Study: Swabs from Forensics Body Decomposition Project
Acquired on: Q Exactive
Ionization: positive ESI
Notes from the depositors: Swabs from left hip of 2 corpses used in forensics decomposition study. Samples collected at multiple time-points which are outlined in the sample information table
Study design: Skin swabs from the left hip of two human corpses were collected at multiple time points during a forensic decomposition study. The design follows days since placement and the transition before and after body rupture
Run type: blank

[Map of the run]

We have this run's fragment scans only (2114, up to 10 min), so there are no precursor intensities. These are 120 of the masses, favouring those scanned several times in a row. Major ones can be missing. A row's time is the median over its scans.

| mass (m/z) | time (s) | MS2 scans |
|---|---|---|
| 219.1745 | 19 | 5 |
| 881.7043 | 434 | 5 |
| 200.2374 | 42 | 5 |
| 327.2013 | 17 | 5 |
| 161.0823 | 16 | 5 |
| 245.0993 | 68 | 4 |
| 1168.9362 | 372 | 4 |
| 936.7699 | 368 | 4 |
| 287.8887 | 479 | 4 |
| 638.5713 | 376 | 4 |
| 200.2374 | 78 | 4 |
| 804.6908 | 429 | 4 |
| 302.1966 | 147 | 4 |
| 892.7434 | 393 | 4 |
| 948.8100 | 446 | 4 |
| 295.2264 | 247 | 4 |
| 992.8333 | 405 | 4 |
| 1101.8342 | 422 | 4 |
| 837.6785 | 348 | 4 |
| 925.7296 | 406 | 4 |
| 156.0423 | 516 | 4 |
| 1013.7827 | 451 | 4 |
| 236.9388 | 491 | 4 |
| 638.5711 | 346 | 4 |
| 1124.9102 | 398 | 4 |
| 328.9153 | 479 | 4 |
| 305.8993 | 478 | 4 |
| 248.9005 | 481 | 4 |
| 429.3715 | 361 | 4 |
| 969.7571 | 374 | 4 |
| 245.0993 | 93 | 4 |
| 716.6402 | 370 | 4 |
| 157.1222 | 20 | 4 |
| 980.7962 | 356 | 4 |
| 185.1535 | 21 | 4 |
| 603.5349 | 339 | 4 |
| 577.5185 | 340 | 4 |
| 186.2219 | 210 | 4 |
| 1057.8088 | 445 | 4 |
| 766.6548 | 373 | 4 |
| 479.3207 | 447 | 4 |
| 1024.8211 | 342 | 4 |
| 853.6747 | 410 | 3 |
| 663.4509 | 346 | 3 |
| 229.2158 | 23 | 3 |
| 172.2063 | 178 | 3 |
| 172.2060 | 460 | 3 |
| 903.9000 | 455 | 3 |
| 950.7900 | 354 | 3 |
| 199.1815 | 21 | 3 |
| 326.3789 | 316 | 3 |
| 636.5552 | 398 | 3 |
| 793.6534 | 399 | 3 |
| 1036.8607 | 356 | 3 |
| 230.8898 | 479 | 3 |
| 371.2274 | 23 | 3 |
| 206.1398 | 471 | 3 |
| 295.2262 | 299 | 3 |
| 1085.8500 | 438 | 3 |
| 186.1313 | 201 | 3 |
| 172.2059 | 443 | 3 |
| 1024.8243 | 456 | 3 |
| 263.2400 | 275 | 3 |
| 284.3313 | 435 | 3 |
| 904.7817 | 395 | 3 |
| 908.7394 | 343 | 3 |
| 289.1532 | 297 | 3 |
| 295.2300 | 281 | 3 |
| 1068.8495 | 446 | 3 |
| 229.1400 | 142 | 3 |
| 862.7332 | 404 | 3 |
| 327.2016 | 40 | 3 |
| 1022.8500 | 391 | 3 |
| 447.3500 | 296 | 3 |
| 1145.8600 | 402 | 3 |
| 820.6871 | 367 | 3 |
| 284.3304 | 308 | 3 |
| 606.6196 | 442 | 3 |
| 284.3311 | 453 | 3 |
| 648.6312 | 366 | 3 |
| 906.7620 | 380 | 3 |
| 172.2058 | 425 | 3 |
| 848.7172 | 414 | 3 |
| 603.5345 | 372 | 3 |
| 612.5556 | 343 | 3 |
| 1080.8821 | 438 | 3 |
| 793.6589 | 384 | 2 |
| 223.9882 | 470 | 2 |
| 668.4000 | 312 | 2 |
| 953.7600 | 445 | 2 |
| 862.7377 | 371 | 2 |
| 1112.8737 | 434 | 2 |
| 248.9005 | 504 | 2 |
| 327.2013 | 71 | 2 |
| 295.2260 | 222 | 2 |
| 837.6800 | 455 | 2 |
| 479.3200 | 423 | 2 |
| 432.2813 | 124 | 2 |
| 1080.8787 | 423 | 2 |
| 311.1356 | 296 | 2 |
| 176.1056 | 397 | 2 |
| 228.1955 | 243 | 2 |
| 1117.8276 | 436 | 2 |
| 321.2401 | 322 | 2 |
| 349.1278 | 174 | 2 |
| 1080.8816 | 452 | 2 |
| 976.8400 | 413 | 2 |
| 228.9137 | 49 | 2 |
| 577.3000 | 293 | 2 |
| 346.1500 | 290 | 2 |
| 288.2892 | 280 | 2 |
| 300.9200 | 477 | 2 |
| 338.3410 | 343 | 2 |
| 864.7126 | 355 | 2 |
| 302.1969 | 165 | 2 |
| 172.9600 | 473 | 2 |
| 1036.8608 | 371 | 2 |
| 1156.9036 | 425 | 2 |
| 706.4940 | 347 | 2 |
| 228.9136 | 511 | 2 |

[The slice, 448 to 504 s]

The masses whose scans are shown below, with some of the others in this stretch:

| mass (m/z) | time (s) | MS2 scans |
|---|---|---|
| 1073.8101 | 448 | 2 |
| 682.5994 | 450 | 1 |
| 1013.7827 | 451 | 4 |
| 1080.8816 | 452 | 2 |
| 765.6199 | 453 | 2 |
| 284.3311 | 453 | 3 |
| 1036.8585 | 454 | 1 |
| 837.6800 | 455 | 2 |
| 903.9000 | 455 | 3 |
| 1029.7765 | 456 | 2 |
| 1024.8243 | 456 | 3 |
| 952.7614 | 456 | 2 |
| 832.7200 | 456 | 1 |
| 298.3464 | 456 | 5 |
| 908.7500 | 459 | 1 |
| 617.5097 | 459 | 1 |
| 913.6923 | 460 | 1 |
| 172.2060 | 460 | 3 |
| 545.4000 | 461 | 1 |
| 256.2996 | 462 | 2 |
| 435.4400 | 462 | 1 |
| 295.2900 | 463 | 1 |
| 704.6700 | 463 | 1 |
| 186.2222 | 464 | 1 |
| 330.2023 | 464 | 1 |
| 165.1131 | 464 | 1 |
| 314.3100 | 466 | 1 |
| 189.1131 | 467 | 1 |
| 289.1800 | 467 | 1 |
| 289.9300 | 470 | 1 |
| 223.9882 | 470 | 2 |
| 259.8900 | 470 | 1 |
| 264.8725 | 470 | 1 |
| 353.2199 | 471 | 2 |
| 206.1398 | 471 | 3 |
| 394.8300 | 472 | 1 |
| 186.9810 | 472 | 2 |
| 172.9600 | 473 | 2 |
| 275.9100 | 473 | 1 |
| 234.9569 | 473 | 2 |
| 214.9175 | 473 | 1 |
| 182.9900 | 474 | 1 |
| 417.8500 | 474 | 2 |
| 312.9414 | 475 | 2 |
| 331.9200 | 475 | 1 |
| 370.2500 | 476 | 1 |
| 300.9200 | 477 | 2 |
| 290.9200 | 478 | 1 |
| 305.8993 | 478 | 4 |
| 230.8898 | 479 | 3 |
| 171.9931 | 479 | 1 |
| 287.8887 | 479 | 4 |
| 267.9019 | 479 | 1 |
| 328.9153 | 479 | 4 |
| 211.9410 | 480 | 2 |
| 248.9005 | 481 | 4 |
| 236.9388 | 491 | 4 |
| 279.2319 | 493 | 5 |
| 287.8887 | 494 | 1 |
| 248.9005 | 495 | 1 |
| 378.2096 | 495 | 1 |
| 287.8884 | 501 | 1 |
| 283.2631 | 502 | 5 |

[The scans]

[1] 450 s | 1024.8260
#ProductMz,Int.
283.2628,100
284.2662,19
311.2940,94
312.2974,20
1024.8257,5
Tentative composition C56H114NO14+.
Peak formulas, by exact mass: 283.2628 C18H35O2+ | 311.2940 C20H39O2+ | 1024.8257 precursor
Structure candidates for C56H110O14 [M+NH4]+, most likely first: CCCCCCCCCCCCCCCCCC(=O)OCCOCCOCCOCCOCCOCCOCCOCCOCCOCCOCCOC(=O)CCCCCCCCCCCCCCC 53% | not listed 47%

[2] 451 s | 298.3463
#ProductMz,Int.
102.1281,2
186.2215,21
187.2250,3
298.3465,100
The ion is C20H44N+.
Peak formulas, by exact mass: 102.1281 C6H16N+ | 186.2215 C12H28N+ | 298.3465 precursor

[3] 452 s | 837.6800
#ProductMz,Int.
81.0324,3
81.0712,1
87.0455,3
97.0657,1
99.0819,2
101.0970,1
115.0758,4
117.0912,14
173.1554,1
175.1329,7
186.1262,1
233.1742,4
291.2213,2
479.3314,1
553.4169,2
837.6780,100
Fragments with one fitting formula: 173.1554 C10H21O2+, 99.0819 C6H11O+, 87.0455 C4H7O2+.

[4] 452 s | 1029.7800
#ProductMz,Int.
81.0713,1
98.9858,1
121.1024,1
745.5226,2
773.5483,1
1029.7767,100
Tentative composition C56H110NaO14+. A better scan would help confirm this.

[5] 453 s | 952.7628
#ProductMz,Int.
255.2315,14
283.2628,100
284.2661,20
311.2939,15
Ion C52H106NO13+, likely [M+NH4]+ of C52H102O13; structure open.
Peak formulas, by exact mass: 255.2315 C16H31O2+ | 283.2628 C18H35O2+ | 311.2939 C20H39O2+
Structure candidates for C52H102O13 [M+NH4]+, most likely first: CCCCCCCCCCCCCCCC(=O)OCCOCCOCCOCCOCCOCCOCCOCCOCCOCCOC(=O)CCCCCCCCCCCCCCC 45% | CCCCCCCCCCCCCCCCCC(=O)OCCOCCOCCOCCOCCOCCOCCOCCOCCOCCOC(=O)CCCCCCCCCCCCC (in silico) 6% | not listed 49%

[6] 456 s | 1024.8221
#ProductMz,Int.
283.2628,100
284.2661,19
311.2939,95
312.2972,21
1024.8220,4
Tentative composition C56H114NO14+.
Peak formulas, by exact mass: 283.2628 C18H35O2+ | 311.2939 C20H39O2+ | 1024.8220 precursor
Structure candidates for C56H110O14 [M+NH4]+, most likely first: CCCCCCCCCCCCCCCCCC(=O)OCCOCCOCCOCCOCCOCCOCCOCCOCCOCCOCCOC(=O)CCCCCCCCCCCCCCC 53% | not listed 47%

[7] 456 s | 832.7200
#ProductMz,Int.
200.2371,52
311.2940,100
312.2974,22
Tentative composition C48H98NO9+.
Peak formulas, by exact mass: 200.2371 C13H30N+ | 311.2940 C20H39O2+

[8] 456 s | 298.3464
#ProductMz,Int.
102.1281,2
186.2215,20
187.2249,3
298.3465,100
The ion is C20H44N+. Likely class: Organonitrogen compounds.
Peak formulas, by exact mass: 102.1281 C6H16N+ | 186.2215 C12H28N+ | 298.3465 precursor

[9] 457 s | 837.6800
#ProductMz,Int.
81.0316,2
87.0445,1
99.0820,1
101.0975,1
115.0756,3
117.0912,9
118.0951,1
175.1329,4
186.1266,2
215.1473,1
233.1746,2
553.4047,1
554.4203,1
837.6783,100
Fragments with one fitting formula: 101.0975 C6H13O+, 99.0820 C6H11O+, 87.0445 C4H7O2+.

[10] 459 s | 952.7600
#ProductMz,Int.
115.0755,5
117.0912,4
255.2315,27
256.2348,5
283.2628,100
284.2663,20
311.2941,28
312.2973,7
Ion C52H106NO13+, likely [M+NH4]+ of C52H102O13; structure open.
Peak formulas, by exact mass: 115.0755 C6H11O2+ | 117.0912 C6H13O2+ | 255.2315 C16H31O2+ | 283.2628 C18H35O2+ | 311.2941 C20H39O2+
Structure candidates for C52H102O13 [M+NH4]+, most likely first: CCCCCCCCCCCCCCCC(=O)OCCOCCOCCOCCOCCOCCOCCOCCOCCOCCOC(=O)CCCCCCCCCCCCCCC 45% | CCCCCCCCCCCCCCCCCC(=O)OCCOCCOCCOCCOCCOCCOCCOCCOCCOCCOC(=O)CCCCCCCCCCCCC (in silico) 6% | not listed 49%

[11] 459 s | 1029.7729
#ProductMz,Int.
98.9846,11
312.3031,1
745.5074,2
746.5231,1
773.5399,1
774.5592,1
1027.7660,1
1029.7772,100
[M+Na]+ of C56H110O14; a weak lead is CCCCCCCCCCCCCCCCCC(=O)OCCOCCOCCOCCOCCOCCOCCOCCOCCOCCOCCOC(=O)CCCCCCCCCCCCCCC or something close to it. A better scan would help confirm this.
Peak formulas, by exact mass: 745.5074 C38H74NaO12+ | 773.5399 C40H78NaO12+ | 1029.7772 precursor

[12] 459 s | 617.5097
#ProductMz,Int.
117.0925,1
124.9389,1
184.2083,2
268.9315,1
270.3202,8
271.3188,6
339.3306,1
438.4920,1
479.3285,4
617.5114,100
The ion is C37H70NaO5+. This ion alone may not settle the call.

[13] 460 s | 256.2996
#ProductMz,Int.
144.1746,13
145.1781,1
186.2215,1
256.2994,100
The ion is C17H38N+.
Peak formulas, by exact mass: 144.1746 C9H22N+ | 186.2215 C12H28N+ (C5H10 lost) | 256.2994 precursor

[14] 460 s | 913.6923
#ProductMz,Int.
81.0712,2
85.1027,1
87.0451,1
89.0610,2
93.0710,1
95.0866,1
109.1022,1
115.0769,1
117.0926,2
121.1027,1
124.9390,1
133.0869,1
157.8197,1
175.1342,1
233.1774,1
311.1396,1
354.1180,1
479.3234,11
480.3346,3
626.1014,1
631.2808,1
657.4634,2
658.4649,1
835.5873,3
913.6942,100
Ion C50H98NaO12+, likely [M+Na]+ of C50H98O12; structure open. This ion alone may not settle the call.
Peak formulas, by exact mass: 81.0712 C6H9+ | 85.1027 C6H13+ | 87.0451 C4H7O2+ | 93.0710 C7H9+ | 95.0866 C7H11+ | 109.1022 C8H13+ | 115.0769 C6H11O2+ | 117.0926 C6H13O2+ | 121.1027 C9H13+ | 175.1342 C9H19O3+ | 479.3234 C24H47O9+ | 913.6942 precursor

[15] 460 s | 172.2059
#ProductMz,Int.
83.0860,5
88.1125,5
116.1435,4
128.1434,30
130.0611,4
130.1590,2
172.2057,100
Ion C11H26N+, likely [M+H]+ of C11H25N; structure open. Likely class: Organonitrogen compounds.
Peak formulas, by exact mass: 83.0860 C6H11+ | 88.1125 C5H14N+ (C6H12 lost) | 116.1435 C7H18N+ (C4H8 lost) | 128.1434 C8H18N+ (C3H8 lost) | 130.1590 C8H20N+ (C3H6 lost) | 172.2057 precursor

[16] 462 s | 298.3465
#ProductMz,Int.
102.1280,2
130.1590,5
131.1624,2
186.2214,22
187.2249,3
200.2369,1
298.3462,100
The ion is C20H44N+.
Peak formulas, by exact mass: 102.1280 C6H16N+ | 130.1590 C8H20N+ | 186.2214 C12H28N+ | 200.2369 C13H30N+ (C7H14 lost) | 298.3462 precursor

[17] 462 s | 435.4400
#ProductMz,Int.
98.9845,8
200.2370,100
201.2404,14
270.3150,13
Candidate ion formulas, none certain: C27H55N4+, score 0.14.

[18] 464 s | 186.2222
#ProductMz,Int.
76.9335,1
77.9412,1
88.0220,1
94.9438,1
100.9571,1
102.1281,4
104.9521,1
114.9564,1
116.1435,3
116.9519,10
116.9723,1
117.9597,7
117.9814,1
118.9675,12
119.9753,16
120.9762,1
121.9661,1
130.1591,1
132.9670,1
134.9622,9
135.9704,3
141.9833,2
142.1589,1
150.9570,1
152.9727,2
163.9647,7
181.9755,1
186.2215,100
Tentative composition C12H28N+. The call may need more than this one scan.

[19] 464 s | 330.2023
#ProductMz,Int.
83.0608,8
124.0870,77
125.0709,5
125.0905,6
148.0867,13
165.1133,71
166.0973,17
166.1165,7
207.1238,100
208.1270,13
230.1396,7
Fragments with one fitting formula: 83.0608 C4H7N2+. Candidate ion formulas, none certain: C15H28N3O5+, score 0.26.

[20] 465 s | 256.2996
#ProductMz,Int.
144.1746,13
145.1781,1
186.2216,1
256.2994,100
The ion is C17H38N+.
Peak formulas, by exact mass: 144.1746 C9H22N+ | 186.2216 C12H28N+ (C5H10 lost) | 256.2994 precursor

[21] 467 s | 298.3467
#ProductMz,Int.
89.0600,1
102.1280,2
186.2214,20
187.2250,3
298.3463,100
The ion is C20H44N+. Likely class: Organonitrogen compounds.
Peak formulas, by exact mass: 102.1280 C6H16N+ | 186.2214 C12H28N+ | 298.3463 precursor

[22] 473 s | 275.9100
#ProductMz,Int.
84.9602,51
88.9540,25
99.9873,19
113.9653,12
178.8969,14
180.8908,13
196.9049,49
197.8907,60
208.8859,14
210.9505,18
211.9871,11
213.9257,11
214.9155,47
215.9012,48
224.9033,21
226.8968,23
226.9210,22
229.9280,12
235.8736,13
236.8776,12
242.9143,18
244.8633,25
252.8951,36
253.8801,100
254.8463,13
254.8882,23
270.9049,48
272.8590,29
Likely inorganic or metal-containing ion.

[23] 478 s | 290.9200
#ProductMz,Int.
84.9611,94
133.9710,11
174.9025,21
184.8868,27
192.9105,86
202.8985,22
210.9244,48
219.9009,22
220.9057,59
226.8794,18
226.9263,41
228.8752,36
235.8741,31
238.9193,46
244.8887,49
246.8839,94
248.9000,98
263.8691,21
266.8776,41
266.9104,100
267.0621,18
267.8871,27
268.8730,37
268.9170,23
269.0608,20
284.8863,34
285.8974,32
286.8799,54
Likely inorganic or metal-containing ion.

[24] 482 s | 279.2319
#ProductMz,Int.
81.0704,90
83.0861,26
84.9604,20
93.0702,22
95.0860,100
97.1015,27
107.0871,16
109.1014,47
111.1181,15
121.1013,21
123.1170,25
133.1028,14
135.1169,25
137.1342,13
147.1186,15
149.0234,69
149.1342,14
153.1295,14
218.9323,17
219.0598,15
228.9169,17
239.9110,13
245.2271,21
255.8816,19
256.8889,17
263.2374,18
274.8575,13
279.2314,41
The ion is C18H31O2+.
Peak formulas, by exact mass: 81.0704 C6H9+ | 83.0861 C6H11+ | 93.0702 C7H9+ | 95.0860 C7H11+ | 97.1015 C7H13+ | 107.0871 C8H11+ | 109.1014 C8H13+ | 111.1181 C8H15+ | 121.1013 C9H13+ | 123.1170 C9H15+ | 133.1028 C10H13+ | 135.1169 C10H15+ | 137.1342 C10H17+ | 149.1342 C11H17+ | 279.2314 precursor

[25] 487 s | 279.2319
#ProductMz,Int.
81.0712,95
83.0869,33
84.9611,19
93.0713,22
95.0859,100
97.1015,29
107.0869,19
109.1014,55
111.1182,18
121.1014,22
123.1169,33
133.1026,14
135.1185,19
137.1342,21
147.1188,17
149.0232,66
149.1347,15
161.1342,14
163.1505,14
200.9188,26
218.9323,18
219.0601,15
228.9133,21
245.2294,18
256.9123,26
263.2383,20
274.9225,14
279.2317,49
The ion is C18H31O2+.
Peak formulas, by exact mass: 81.0712 C6H9+ | 83.0869 C6H11+ | 93.0713 C7H9+ | 95.0859 C7H11+ | 97.1015 C7H13+ | 107.0869 C8H11+ | 109.1014 C8H13+ | 111.1182 C8H15+ | 121.1014 C9H13+ | 123.1169 C9H15+ | 133.1026 C10H13+ | 135.1185 C10H15+ | 161.1342 C12H17+ | 279.2317 precursor

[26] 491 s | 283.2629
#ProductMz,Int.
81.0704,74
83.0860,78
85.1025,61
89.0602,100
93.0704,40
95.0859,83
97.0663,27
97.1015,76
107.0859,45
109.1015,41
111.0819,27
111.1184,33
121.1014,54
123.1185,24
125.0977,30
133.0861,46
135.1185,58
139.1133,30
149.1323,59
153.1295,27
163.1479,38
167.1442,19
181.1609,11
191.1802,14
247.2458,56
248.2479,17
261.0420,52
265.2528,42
The ion is C18H35O2+.
Peak formulas, by exact mass: 81.0704 C6H9+ | 83.0860 C6H11+ | 85.1025 C6H13+ | 93.0704 C7H9+ | 95.0859 C7H11+ | 97.0663 C6H9O+ | 97.1015 C7H13+ | 107.0859 C8H11+ | 109.1015 C8H13+ | 111.0819 C7H11O+ | 111.1184 C8H15+ | 121.1014 C9H13+ | 123.1185 C9H15+ | 125.0977 C8H13O+ | 135.1185 C10H15+ | 139.1133 C9H15O+ | 149.1323 C11H17+ | 167.1442 C11H19O+ | 265.2528 C18H33O+ (H2O lost)

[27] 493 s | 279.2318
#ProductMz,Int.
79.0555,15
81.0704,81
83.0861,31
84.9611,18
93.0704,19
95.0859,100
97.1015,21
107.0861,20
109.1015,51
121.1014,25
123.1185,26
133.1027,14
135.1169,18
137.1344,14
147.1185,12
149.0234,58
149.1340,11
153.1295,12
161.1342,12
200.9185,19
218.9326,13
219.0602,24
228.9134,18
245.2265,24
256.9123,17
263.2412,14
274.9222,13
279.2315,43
The ion is C18H31O2+.
Peak formulas, by exact mass: 79.0555 C6H7+ | 81.0704 C6H9+ | 83.0861 C6H11+ | 93.0704 C7H9+ | 95.0859 C7H11+ | 97.1015 C7H13+ | 107.0861 C8H11+ | 109.1015 C8H13+ | 121.1014 C9H13+ | 123.1185 C9H15+ | 133.1027 C10H13+ | 135.1169 C10H15+ | 147.1185 C11H15+ | 149.1340 C11H17+ | 161.1342 C12H17+ | 279.2315 precursor

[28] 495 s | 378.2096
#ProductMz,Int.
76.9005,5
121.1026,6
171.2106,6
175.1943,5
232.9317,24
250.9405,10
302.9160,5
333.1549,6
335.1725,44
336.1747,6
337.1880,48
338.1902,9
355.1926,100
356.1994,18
Fragments with one fitting formula: 171.2106 C12H27+, 121.1026 C9H13+.

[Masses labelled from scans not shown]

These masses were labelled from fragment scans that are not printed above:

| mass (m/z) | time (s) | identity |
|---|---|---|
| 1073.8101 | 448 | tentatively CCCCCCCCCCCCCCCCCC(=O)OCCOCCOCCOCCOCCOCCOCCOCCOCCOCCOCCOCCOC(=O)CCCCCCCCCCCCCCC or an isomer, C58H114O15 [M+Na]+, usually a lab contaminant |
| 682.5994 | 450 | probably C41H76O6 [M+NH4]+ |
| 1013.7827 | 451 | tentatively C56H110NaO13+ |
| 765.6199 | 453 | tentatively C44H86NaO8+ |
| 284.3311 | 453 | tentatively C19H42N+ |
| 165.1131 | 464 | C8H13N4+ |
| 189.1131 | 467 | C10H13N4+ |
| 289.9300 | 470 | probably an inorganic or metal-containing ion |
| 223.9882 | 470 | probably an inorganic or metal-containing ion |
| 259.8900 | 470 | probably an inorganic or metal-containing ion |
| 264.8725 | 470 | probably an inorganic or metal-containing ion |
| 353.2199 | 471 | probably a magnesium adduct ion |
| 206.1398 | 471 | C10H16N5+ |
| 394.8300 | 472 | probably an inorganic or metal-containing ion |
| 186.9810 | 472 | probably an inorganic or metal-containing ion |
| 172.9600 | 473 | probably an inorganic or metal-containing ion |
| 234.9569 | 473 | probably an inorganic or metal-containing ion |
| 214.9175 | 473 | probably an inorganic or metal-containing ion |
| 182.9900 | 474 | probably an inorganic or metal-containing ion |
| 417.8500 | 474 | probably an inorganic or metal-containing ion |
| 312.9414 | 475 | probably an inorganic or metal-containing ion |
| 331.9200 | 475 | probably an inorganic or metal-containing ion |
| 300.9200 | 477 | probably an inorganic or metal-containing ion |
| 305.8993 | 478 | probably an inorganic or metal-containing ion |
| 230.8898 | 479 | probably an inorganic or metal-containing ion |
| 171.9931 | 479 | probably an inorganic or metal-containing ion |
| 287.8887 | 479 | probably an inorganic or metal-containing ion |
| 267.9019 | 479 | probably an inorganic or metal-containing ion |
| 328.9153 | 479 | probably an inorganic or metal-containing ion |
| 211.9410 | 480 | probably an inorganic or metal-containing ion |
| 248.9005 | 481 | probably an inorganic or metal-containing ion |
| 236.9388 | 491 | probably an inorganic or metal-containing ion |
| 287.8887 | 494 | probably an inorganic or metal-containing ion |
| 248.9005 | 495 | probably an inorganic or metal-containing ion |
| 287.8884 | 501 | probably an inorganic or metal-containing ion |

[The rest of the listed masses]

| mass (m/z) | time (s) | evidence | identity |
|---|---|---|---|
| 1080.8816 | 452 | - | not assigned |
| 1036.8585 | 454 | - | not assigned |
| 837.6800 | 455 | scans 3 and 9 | not assigned |
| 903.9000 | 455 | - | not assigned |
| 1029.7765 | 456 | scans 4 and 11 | tentatively CCCCCCCCCCCCCCCCCC(=O)OCCOCCOCCOCCOCCOCCOCCOCCOCCOCCOCCOC(=O)CCCCCCCCCCCCCCC or an isomer, C56H110O14 [M+Na]+, usually a lab contaminant |
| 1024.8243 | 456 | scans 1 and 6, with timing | probably [M+NH4]+ of the molecule that gives 1029.7765 (C56H110O14), usually a lab contaminant |
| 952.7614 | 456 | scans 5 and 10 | probably C52H102O13 [M+NH4]+ |
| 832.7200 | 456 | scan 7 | tentatively C48H98NO9+ |
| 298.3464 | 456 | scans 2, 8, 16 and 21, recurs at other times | C20H44N+ (perhaps background, or a peak's tail) |
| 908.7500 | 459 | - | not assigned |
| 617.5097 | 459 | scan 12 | probably C37H70NaO5+ |
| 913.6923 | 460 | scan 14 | probably C50H98O12 [M+Na]+ |
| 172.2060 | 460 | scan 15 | probably C11H25N [M+H]+ |
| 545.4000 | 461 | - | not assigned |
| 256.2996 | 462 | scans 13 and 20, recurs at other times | C17H38N+ (perhaps background, or a peak's tail) |
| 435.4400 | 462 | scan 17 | not assigned |
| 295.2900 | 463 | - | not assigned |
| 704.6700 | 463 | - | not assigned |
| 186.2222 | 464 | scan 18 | tentatively C12H28N+ |
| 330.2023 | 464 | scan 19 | not assigned |
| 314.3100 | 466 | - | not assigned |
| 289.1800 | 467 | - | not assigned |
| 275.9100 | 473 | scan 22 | probably an inorganic or metal-containing ion |
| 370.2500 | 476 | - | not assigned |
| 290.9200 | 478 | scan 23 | probably an inorganic or metal-containing ion |
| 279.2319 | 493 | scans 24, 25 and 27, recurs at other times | C18H31O2+ (perhaps background, or a peak's tail) |
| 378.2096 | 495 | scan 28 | not assigned |
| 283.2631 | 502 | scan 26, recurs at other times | C18H35O2+ (perhaps background, or a peak's tail) |

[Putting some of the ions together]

- At 456 s, 2 masses probably come from one molecule, tentatively CCCCCCCCCCCCCCCCCC(=O)OCCOCCOCCOCCOCCOCCOCCOCCOCCOCCOCCOC(=O)CCCCCCCCCCCCCCC or an isomer (C56H110O14), usually a lab contaminant: 1029.7765 [M+Na]+ and 1024.8243 [M+NH4]+.